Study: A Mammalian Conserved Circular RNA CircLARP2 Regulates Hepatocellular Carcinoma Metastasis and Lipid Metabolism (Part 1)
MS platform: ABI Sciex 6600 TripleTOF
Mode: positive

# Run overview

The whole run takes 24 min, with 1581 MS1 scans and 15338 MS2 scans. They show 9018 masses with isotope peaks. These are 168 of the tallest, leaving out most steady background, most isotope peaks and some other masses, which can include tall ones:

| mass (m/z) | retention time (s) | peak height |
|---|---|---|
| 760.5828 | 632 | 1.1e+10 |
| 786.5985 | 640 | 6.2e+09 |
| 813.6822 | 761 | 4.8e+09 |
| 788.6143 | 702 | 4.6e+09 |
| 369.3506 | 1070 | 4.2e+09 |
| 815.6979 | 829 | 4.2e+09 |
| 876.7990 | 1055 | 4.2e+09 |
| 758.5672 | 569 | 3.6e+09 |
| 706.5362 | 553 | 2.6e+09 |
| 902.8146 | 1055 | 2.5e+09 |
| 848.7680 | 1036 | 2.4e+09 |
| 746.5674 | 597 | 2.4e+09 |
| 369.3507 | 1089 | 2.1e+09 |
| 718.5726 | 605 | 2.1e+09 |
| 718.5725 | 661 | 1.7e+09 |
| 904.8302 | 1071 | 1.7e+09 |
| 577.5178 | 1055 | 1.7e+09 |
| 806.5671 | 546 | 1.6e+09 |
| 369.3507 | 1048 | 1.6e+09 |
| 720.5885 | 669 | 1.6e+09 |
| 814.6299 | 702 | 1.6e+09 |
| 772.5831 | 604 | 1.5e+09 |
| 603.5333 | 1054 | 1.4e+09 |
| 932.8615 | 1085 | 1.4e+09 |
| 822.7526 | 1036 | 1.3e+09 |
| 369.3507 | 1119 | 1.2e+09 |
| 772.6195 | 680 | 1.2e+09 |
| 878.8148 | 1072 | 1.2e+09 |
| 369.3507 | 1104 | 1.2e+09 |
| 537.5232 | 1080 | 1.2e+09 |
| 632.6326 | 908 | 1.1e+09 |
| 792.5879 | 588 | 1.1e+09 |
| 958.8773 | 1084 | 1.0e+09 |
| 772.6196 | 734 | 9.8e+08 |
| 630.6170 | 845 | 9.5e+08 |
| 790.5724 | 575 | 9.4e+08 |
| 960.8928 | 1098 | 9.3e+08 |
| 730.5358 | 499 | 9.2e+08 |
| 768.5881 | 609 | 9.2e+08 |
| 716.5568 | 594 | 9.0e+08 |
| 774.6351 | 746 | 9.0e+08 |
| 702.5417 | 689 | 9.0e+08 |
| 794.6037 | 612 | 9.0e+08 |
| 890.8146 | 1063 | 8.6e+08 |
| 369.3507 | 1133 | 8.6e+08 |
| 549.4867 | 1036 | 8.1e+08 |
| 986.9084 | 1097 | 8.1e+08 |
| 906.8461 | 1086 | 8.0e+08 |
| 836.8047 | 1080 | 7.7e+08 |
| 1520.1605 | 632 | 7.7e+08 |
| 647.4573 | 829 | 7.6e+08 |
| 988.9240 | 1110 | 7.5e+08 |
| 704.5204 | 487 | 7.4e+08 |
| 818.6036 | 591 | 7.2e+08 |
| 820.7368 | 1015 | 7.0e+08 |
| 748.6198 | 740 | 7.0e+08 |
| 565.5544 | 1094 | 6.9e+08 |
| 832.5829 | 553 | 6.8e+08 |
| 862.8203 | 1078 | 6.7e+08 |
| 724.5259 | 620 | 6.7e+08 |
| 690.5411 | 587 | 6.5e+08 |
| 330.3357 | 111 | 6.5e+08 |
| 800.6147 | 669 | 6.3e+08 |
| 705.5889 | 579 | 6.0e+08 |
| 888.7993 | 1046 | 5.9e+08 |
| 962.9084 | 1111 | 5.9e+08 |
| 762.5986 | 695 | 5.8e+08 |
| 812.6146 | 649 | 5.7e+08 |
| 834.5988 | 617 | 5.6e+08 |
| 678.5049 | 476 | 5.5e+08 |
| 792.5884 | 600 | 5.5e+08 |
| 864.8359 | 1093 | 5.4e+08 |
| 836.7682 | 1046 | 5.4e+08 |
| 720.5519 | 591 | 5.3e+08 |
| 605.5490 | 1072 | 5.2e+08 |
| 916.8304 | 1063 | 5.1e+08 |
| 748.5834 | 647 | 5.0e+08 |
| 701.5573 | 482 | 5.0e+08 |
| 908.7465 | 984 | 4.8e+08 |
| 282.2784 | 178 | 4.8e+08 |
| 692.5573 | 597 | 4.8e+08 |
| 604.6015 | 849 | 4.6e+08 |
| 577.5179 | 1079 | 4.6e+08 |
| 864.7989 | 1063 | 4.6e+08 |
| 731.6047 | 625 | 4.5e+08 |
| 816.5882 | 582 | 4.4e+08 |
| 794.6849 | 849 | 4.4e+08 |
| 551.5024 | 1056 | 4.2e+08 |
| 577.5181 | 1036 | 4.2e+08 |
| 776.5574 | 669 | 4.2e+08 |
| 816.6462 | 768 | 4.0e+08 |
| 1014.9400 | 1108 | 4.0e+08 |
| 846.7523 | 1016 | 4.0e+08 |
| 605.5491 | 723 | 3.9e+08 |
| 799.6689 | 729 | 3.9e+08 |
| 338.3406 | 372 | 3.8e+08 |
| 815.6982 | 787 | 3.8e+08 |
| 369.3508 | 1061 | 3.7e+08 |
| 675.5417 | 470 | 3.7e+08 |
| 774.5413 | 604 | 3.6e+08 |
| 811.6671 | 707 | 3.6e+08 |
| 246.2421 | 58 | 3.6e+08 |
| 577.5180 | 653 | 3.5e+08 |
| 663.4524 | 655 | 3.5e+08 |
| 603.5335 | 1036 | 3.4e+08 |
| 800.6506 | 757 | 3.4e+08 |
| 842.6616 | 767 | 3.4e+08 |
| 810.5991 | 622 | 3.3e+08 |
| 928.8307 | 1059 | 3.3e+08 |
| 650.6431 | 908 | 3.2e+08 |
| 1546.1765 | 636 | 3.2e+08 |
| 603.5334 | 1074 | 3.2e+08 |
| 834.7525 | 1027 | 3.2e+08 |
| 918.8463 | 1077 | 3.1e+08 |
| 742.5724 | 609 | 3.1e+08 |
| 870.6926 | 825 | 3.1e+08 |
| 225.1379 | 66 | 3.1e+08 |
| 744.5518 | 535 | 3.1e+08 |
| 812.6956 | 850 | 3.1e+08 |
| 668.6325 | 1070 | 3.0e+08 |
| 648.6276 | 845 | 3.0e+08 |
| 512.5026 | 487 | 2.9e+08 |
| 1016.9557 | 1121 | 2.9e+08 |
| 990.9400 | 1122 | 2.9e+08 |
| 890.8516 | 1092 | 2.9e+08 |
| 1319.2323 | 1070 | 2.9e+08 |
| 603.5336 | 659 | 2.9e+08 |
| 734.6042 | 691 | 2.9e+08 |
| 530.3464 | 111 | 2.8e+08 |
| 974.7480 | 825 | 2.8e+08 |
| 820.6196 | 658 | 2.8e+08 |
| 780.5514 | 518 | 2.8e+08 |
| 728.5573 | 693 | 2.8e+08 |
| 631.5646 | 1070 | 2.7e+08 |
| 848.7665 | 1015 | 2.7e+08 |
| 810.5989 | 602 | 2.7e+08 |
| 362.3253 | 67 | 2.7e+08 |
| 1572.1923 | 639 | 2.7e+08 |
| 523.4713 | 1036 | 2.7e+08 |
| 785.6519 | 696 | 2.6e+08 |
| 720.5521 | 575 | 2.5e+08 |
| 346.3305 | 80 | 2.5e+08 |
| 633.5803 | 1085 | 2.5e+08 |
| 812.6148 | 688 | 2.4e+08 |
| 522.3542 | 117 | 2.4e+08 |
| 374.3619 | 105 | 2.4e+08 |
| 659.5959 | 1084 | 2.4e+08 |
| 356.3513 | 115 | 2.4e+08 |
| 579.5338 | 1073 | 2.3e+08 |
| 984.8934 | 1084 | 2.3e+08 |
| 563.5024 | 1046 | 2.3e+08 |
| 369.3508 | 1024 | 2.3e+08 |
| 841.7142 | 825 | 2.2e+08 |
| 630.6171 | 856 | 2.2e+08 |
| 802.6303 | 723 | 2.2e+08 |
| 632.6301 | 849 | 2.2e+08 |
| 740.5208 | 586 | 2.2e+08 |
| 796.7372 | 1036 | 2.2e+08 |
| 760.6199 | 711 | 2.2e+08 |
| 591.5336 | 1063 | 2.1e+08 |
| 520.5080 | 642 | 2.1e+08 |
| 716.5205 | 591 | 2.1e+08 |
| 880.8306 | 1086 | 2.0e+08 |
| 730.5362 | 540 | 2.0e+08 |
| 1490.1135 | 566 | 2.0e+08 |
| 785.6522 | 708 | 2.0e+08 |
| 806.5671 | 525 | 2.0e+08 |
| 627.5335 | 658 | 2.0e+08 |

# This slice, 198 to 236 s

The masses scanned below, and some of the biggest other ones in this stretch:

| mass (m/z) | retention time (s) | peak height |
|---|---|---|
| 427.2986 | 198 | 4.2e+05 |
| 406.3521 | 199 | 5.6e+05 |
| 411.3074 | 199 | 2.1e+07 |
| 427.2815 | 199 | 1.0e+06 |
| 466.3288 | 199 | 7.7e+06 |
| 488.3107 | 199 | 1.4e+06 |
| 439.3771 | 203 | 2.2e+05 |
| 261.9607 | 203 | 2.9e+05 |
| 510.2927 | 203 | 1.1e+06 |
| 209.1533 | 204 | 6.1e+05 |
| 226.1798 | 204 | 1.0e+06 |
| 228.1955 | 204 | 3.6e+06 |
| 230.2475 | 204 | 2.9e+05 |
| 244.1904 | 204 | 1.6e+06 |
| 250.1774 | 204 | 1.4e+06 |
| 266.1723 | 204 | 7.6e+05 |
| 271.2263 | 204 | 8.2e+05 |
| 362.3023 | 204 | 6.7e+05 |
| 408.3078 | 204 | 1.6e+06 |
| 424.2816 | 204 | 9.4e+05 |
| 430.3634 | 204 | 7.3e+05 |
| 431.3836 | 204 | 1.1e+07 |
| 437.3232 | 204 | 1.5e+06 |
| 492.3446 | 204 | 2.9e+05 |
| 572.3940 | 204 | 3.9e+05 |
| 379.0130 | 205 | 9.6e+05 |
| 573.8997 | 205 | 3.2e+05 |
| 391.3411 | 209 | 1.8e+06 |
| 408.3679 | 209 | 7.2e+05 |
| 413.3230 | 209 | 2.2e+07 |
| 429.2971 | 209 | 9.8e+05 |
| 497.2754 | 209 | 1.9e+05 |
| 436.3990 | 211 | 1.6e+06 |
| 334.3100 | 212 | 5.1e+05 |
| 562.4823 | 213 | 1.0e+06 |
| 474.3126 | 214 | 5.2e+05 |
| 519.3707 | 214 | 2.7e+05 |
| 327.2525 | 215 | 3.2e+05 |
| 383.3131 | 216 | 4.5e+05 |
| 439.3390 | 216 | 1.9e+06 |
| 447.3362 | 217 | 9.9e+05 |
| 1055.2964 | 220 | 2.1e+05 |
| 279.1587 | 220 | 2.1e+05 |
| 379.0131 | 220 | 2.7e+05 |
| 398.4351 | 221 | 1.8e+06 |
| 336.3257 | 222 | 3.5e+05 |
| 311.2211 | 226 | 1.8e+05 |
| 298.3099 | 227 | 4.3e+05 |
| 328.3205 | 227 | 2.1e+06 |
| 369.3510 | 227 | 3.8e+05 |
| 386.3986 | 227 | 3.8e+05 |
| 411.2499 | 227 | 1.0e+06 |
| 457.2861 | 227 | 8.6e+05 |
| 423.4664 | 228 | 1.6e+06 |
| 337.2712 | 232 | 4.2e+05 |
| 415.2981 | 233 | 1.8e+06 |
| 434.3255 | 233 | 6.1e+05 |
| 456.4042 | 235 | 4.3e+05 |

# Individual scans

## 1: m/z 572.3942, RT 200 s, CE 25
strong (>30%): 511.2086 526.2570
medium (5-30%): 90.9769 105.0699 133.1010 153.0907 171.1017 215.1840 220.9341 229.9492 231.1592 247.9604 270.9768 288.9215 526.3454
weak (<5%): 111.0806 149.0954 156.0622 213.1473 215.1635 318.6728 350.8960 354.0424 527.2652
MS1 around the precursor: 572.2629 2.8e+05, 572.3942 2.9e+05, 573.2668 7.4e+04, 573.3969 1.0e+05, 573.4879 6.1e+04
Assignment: By mass alone: 171.1017 C9H15O3+, 133.1010 C10H13+, 105.0699 C8H9+. The spectrum may be mixed.

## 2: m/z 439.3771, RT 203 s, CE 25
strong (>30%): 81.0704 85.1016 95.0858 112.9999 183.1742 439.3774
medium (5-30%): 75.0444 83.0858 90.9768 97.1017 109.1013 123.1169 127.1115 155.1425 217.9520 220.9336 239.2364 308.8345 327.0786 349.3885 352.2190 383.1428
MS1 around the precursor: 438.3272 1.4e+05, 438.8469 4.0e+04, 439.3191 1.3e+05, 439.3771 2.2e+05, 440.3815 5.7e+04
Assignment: Tentative composition C27H51O4+. The call may need more than this one scan.
Assigned peaks:
  439.3774 precursor
  239.2364 C16H31O+
  183.1742 C12H23O+
  155.1425 C10H19O+
  127.1115 C8H15O+
  123.1169 C9H15+
  109.1013 C8H13+
  97.1017 C7H13+
  95.0858 C7H11+
  85.1016 C6H13+
  83.0858 C6H11+
  81.0704 C6H9+
  75.0444 C3H7O2+

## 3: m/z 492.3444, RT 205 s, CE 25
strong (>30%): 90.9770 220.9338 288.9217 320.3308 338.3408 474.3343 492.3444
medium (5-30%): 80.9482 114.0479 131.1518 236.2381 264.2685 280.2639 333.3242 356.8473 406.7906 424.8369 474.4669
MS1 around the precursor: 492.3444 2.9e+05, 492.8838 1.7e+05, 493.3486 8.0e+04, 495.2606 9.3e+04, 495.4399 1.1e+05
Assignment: Tentative composition C25H51NO6P+.

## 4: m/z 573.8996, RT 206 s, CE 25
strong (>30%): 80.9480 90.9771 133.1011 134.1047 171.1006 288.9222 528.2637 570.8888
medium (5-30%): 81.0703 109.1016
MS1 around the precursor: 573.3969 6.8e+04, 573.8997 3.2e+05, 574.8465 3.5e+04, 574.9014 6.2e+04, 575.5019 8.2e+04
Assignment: Reads as inorganic or metal-containing ion. This scan alone may not settle the call.

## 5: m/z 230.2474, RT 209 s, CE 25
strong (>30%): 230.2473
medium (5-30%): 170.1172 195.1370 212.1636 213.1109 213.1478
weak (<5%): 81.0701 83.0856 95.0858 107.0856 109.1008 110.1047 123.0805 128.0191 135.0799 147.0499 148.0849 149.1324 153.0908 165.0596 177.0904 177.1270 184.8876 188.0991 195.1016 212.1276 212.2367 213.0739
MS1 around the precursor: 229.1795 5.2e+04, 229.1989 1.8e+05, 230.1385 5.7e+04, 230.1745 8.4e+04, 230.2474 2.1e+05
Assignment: Unassigned.

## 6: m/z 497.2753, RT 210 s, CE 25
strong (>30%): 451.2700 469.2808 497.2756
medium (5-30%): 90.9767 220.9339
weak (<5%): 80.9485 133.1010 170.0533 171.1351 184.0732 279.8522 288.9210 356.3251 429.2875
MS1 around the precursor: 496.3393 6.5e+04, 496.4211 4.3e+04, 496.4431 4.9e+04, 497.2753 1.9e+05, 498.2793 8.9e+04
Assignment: Losses from the precursor: CO to 469.2808. By mass alone: 133.1010 C10H13+.

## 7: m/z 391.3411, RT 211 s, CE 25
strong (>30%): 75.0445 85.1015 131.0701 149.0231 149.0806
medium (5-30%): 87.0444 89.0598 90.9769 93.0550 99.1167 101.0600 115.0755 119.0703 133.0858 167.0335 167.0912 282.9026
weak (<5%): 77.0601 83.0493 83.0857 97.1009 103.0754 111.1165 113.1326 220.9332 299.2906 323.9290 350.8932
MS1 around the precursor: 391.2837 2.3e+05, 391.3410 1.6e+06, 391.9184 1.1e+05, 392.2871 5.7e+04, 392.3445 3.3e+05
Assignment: Ion C22H47O5+, likely [M+H]+ of C22H46O5; structure open. Class: Glycerolipids.
Assigned peaks:
  167.0912 C6H15O5+
  149.0806 C6H13O4+
  131.0701 C6H11O3+
  119.0703 C5H11O3+
  115.0755 C6H11O2+
  113.1326 C8H17+
  101.0600 C5H9O2+
  99.1167 C7H15+
  97.1009 C7H13+
  93.0550 C3H9O3+
  87.0444 C4H7O2+
  85.1015 C6H13+
  75.0445 C3H7O2+
Ranked candidates for C22H46O5 [M+H]+:
  CC(C)CCCC(C)CCCC(C)CCCOCC(O)COCC(O)CO: 0.24
  3-(3-hexadecoxy-2-hydroxypropoxy)propane-1,2-diol, CCCCCCCCCCCCCCCCOCC(O)COCC(O)CO: 0.21
  3-(2-hexadecoxy-3-hydroxypropoxy)propane-1,2-diol, CCCCCCCCCCCCCCCCOC(CO)COCC(O)CO: 0.04
  something else: 0.51

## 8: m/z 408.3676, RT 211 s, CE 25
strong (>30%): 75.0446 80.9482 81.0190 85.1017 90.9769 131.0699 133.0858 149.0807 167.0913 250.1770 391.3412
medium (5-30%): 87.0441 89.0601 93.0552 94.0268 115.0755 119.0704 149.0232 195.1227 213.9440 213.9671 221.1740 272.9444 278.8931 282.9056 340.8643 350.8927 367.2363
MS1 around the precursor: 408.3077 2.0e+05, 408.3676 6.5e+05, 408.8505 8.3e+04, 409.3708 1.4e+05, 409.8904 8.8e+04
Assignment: Elutes with scan 7, and the two masses fit one molecule, C22H46O5, as [M+H]+ there and [M+NH4]+ here. So this ion is probably C22H50NO5+.
Assigned peaks:
  391.3412 C22H47O5+ (NH3 lost)
  195.1227 C8H19O5+
  167.0913 C6H15O5+
  149.0807 C6H13O4+
  131.0699 C6H11O3+
  119.0704 C5H11O3+
  115.0755 C6H11O2+
  93.0552 C3H9O3+
  87.0441 C4H7O2+
  85.1017 C6H13+
  75.0446 C3H7O2+
Ranked candidates for C22H46O5 [M+NH4]+:
  2-[2-[2-(2-tetradecoxyethoxy)ethoxy]ethoxy]ethanol, CCCCCCCCCCCCCCOCCOCCOCCOCCO: 0.29
  something else: 0.71

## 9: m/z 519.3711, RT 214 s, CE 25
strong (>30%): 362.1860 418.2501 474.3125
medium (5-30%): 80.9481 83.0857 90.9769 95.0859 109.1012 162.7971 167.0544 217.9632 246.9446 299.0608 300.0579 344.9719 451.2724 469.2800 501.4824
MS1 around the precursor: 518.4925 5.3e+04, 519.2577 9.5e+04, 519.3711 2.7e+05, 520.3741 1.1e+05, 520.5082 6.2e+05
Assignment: By mass alone: 109.1012 C8H13+, 95.0859 C7H11+, 83.0857 C6H11+.

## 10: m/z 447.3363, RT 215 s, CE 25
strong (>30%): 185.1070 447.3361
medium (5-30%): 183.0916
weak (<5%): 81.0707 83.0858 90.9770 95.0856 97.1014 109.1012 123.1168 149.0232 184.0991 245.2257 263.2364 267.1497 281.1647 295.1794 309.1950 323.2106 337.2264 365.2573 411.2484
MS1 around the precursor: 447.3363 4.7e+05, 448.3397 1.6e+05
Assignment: Ion C30H43N2O+, likely [M+H]+ of C30H42N2O; structure open. Class: Benzene and substituted derivatives.
Assigned peaks:
  447.3361 precursor
  185.1070 C12H13N2+
  183.0916 C12H11N2+
  109.1012 C8H13+
  95.0856 C7H11+
  81.0707 C6H9+

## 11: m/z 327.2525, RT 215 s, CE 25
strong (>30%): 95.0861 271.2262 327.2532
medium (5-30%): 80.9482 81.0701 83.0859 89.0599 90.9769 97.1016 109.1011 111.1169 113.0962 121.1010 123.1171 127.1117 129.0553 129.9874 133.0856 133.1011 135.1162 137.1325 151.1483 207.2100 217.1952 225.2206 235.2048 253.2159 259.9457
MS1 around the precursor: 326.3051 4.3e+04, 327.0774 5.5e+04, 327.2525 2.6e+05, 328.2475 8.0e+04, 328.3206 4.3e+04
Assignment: The ion is C19H35O4+.
Assigned peaks:
  327.2532 precursor
  271.2262 C16H31O3+ (C3H4O lost)
  253.2159 C16H29O2+ (C3H6O2 lost)
  225.2206 C15H29O+
  217.1952 C16H25+
  207.2100 C15H27+
  151.1483 C11H19+
  137.1325 C10H17+
  135.1162 C10H15+
  133.1011 C10H13+
  129.0553 C6H9O3+
  127.1117 C8H15O+
  123.1171 C9H15+
  121.1010 C9H13+
  113.0962 C7H13O+
  111.1169 C8H15+
  109.1011 C8H13+
  97.1016 C7H13+
  95.0861 C7H11+
  83.0859 C6H11+
  81.0701 C6H9+

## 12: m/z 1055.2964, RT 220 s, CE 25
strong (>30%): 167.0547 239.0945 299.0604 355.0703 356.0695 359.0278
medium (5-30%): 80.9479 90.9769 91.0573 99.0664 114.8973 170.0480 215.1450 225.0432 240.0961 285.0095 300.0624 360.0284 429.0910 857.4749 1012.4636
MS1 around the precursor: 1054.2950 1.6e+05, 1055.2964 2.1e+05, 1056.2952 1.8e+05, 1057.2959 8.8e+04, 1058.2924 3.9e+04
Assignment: Reads as siloxane background ion.

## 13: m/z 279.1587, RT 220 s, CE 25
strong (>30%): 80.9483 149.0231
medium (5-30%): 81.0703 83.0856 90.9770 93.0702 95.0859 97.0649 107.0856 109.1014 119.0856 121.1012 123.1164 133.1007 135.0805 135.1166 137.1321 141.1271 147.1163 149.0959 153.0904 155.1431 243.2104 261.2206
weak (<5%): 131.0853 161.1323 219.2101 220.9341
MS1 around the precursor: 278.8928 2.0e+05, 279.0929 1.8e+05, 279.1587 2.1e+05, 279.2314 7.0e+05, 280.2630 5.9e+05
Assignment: Ion C16H23O4+, likely [M+H]+ of C16H22O4; structure open. Class: Benzene and substituted derivatives. The spectrum may be mixed.
Assigned peaks:
  161.1323 C12H17+
  155.1431 C10H19O+
  153.0904 C9H13O2+
  149.0959 C10H13O+
  149.0231 C8H5O3+
  147.1163 C11H15+
  141.1271 C9H17O+
  137.1321 C10H17+
  135.1166 C10H15+
  135.0805 C9H11O+
  133.1007 C10H13+
  131.0853 C10H11+
  123.1164 C9H15+
  121.1012 C9H13+
  119.0856 C9H11+
  109.1014 C8H13+
  107.0856 C8H11+
  97.0649 C6H9O+
  95.0859 C7H11+
  93.0702 C7H9+
  83.0856 C6H11+
  81.0703 C6H9+
Ranked candidates for C16H22O4 [M+H]+:
  Dibutyl phthalate, CCCCOC(=O)c1ccccc1C(=O)OCCCC: 0.28
  Octyl hydrogen phthalate, CCCCCCCCOC(=O)c1ccccc1C(=O)O: 0.09
  Diisobutyl phthalate, CC(C)COC(=O)c1ccccc1C(=O)OCC(C)C: 0.09
  MEHP, CCCCC(CC)COC(=O)c1ccccc1C(=O)O: 0.05
  something else: 0.49

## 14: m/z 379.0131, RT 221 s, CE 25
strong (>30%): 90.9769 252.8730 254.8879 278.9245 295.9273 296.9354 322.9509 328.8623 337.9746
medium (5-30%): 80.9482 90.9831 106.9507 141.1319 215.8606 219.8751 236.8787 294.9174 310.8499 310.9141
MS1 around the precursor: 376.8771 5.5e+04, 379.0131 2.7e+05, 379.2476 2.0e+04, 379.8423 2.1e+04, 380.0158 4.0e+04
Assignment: Reads as inorganic or metal-containing ion.

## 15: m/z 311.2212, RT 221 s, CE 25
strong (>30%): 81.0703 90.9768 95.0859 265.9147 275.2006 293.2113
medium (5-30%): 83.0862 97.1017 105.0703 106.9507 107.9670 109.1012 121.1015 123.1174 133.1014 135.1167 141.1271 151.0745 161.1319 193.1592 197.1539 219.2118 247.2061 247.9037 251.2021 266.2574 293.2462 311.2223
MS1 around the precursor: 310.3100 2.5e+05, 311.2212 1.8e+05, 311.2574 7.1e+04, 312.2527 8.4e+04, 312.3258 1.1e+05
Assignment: The ion is C18H31O4+.
Assigned peaks:
  311.2223 precursor
  293.2113 C18H29O3+ (H2O lost)
  275.2006 C18H27O2+ (2 H2O lost)
  247.2061 C17H27O+ (CH2O2 + H2O lost)
  219.2118 C16H27+ (C2H4O4 lost)
  197.1539 C12H21O2+
  193.1592 C13H21O+
  161.1319 C12H17+
  151.0745 C9H11O2+
  141.1271 C9H17O+
  135.1167 C10H15+
  133.1014 C10H13+
  123.1174 C9H15+
  121.1015 C9H13+
  109.1012 C8H13+
  105.0703 C8H9+
  97.1017 C7H13+
  95.0859 C7H11+
  83.0862 C6H11+
  81.0703 C6H9+

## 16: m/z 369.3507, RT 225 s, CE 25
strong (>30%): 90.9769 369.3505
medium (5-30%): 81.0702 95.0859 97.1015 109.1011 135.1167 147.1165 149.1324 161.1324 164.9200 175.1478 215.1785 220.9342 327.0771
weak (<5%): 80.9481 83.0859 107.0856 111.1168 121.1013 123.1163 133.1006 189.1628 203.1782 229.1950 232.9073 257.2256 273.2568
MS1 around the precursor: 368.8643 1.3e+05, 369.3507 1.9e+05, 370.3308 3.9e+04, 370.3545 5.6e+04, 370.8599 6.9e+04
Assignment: Tentative composition C27H45+.

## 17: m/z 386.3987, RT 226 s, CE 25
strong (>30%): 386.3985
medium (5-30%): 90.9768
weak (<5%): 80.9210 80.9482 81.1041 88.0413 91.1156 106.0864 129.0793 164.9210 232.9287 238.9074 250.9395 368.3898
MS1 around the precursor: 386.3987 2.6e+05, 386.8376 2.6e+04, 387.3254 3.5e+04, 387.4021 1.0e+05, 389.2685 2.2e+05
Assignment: Losses from the precursor: H2O to 368.3898. By mass alone: 106.0864 C4H12NO2+.

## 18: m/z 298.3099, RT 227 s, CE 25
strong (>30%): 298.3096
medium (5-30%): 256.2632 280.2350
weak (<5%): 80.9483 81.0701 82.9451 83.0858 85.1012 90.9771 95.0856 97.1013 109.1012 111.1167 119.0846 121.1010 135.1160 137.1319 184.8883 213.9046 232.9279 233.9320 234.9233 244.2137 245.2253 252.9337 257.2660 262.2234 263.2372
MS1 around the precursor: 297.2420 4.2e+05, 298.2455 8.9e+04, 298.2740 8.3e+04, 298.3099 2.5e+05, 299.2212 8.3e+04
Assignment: Tentative composition C19H40NO+.

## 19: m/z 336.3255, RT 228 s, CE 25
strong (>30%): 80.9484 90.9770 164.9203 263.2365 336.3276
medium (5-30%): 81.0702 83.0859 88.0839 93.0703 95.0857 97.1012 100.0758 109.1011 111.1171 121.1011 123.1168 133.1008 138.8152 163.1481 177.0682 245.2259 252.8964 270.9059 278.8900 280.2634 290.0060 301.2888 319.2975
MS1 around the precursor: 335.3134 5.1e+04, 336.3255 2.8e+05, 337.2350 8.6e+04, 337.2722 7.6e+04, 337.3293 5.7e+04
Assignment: Tentative composition C22H42NO+.

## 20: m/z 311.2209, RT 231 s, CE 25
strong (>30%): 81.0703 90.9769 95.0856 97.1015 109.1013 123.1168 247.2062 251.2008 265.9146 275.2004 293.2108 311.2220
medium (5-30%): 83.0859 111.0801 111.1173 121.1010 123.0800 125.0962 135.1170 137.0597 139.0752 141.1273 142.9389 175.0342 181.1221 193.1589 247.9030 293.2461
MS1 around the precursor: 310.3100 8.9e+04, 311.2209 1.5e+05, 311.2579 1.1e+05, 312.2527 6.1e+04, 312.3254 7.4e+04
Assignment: The ion is C18H31O4+.
Assigned peaks:
  311.2220 precursor
  293.2108 C18H29O3+ (H2O lost)
  275.2004 C18H27O2+ (2 H2O lost)
  251.2008 C16H27O2+ (C2H4O2 lost)
  247.2062 C17H27O+ (CH2O2 + H2O lost)
  193.1589 C13H21O+
  181.1221 C11H17O2+
  141.1273 C9H17O+
  139.0752 C8H11O2+
  137.0597 C8H9O2+
  135.1170 C10H15+
  125.0962 C8H13O+
  123.1168 C9H15+
  123.0800 C8H11O+
  121.1010 C9H13+
  111.1173 C8H15+
  111.0801 C7H11O+
  109.1013 C8H13+
  97.1015 C7H13+
  95.0856 C7H11+
  83.0859 C6H11+
  81.0703 C6H9+

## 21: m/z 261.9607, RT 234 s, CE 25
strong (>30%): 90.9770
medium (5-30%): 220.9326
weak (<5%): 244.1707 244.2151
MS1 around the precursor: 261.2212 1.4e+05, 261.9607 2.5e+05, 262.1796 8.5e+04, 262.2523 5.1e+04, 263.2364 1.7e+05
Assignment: Reads as inorganic or metal-containing ion.

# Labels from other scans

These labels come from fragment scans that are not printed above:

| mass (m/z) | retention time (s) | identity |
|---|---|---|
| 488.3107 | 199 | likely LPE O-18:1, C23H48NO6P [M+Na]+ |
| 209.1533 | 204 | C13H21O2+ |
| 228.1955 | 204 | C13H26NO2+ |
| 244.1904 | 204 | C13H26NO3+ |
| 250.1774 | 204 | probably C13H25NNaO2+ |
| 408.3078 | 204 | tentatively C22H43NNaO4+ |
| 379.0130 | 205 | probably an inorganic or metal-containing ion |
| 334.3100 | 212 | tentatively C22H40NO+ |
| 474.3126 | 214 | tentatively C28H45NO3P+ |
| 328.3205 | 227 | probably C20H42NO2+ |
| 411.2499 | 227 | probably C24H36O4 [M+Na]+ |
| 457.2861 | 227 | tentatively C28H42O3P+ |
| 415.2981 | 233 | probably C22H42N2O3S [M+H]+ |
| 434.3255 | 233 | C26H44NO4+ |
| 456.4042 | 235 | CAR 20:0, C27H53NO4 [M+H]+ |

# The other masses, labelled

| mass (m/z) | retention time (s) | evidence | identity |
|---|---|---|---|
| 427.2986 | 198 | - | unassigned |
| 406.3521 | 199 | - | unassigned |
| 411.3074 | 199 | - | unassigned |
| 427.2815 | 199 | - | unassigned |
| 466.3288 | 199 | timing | probably [M+H]+ of the molecule that gives 488.3107 (likely LPE O-18:1) |
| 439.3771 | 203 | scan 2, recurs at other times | tentatively C27H51O4+ (perhaps background, or a peak's tail) |
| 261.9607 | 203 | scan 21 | probably an inorganic or metal-containing ion |
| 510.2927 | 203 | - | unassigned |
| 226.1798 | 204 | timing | probably [M+H-H2O]+ of the molecule that gives 244.1904 (C13H25NO3) |
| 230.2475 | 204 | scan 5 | unassigned |
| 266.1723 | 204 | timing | probably [M+Na]+ of the molecule that gives 244.1904 (C13H25NO3) |
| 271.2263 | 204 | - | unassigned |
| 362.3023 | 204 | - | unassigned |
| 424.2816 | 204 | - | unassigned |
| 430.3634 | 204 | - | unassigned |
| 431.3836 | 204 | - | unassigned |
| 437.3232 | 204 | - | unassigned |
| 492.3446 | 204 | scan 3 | tentatively C25H51NO6P+ |
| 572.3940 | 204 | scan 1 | unassigned |
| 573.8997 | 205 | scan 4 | probably an inorganic or metal-containing ion |
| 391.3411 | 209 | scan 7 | probably C22H46O5 [M+H]+ |
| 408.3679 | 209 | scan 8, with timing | probably [M+NH4]+ of the molecule that gives 391.3411 (C22H46O5) |
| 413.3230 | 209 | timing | probably [M+Na]+ of the molecule that gives 391.3411 (C22H46O5) |
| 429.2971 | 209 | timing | probably [M+K]+ of the molecule that gives 391.3411 (C22H46O5) |
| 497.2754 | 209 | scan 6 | unassigned |
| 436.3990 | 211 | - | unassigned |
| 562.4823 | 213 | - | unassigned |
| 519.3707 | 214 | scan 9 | unassigned |
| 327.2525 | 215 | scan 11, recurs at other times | C19H35O4+ (perhaps background, or a peak's tail) |
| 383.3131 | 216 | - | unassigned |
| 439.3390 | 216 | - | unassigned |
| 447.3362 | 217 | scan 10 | probably C30H42N2O [M+H]+ |
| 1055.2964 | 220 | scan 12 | probably a siloxane background ion |
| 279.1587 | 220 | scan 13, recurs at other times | probably C16H22O4 [M+H]+ (the spectrum may be mixed) (perhaps background, or a peak's tail) |
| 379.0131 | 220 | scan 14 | probably an inorganic or metal-containing ion |
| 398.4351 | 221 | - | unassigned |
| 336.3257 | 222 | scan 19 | tentatively C22H42NO+ |
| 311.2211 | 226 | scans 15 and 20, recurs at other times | C18H31O4+ (perhaps background, or a peak's tail) |
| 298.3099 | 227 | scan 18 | tentatively C19H40NO+ |
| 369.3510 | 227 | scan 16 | tentatively C27H45+ |
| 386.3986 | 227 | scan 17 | unassigned |
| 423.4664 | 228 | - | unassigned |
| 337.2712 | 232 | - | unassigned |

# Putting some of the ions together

- At 199 s, 2 masses probably come from one molecule, likely LPE O-18:1 (C23H48NO6P): 488.3107 [M+Na]+ and 466.3288 [M+H]+.
- At 204 s, 3 masses probably come from one molecule, C13H25NO3: 244.1904 [M+H]+, 266.1723 [M+Na]+ and 226.1798 [M+H-H2O]+.
- At 209 s, 4 masses probably come from one molecule, C22H46O5: 391.3411 [M+H]+, 413.3230 [M+Na]+, 408.3679 [M+NH4]+ and 429.2971 [M+K]+.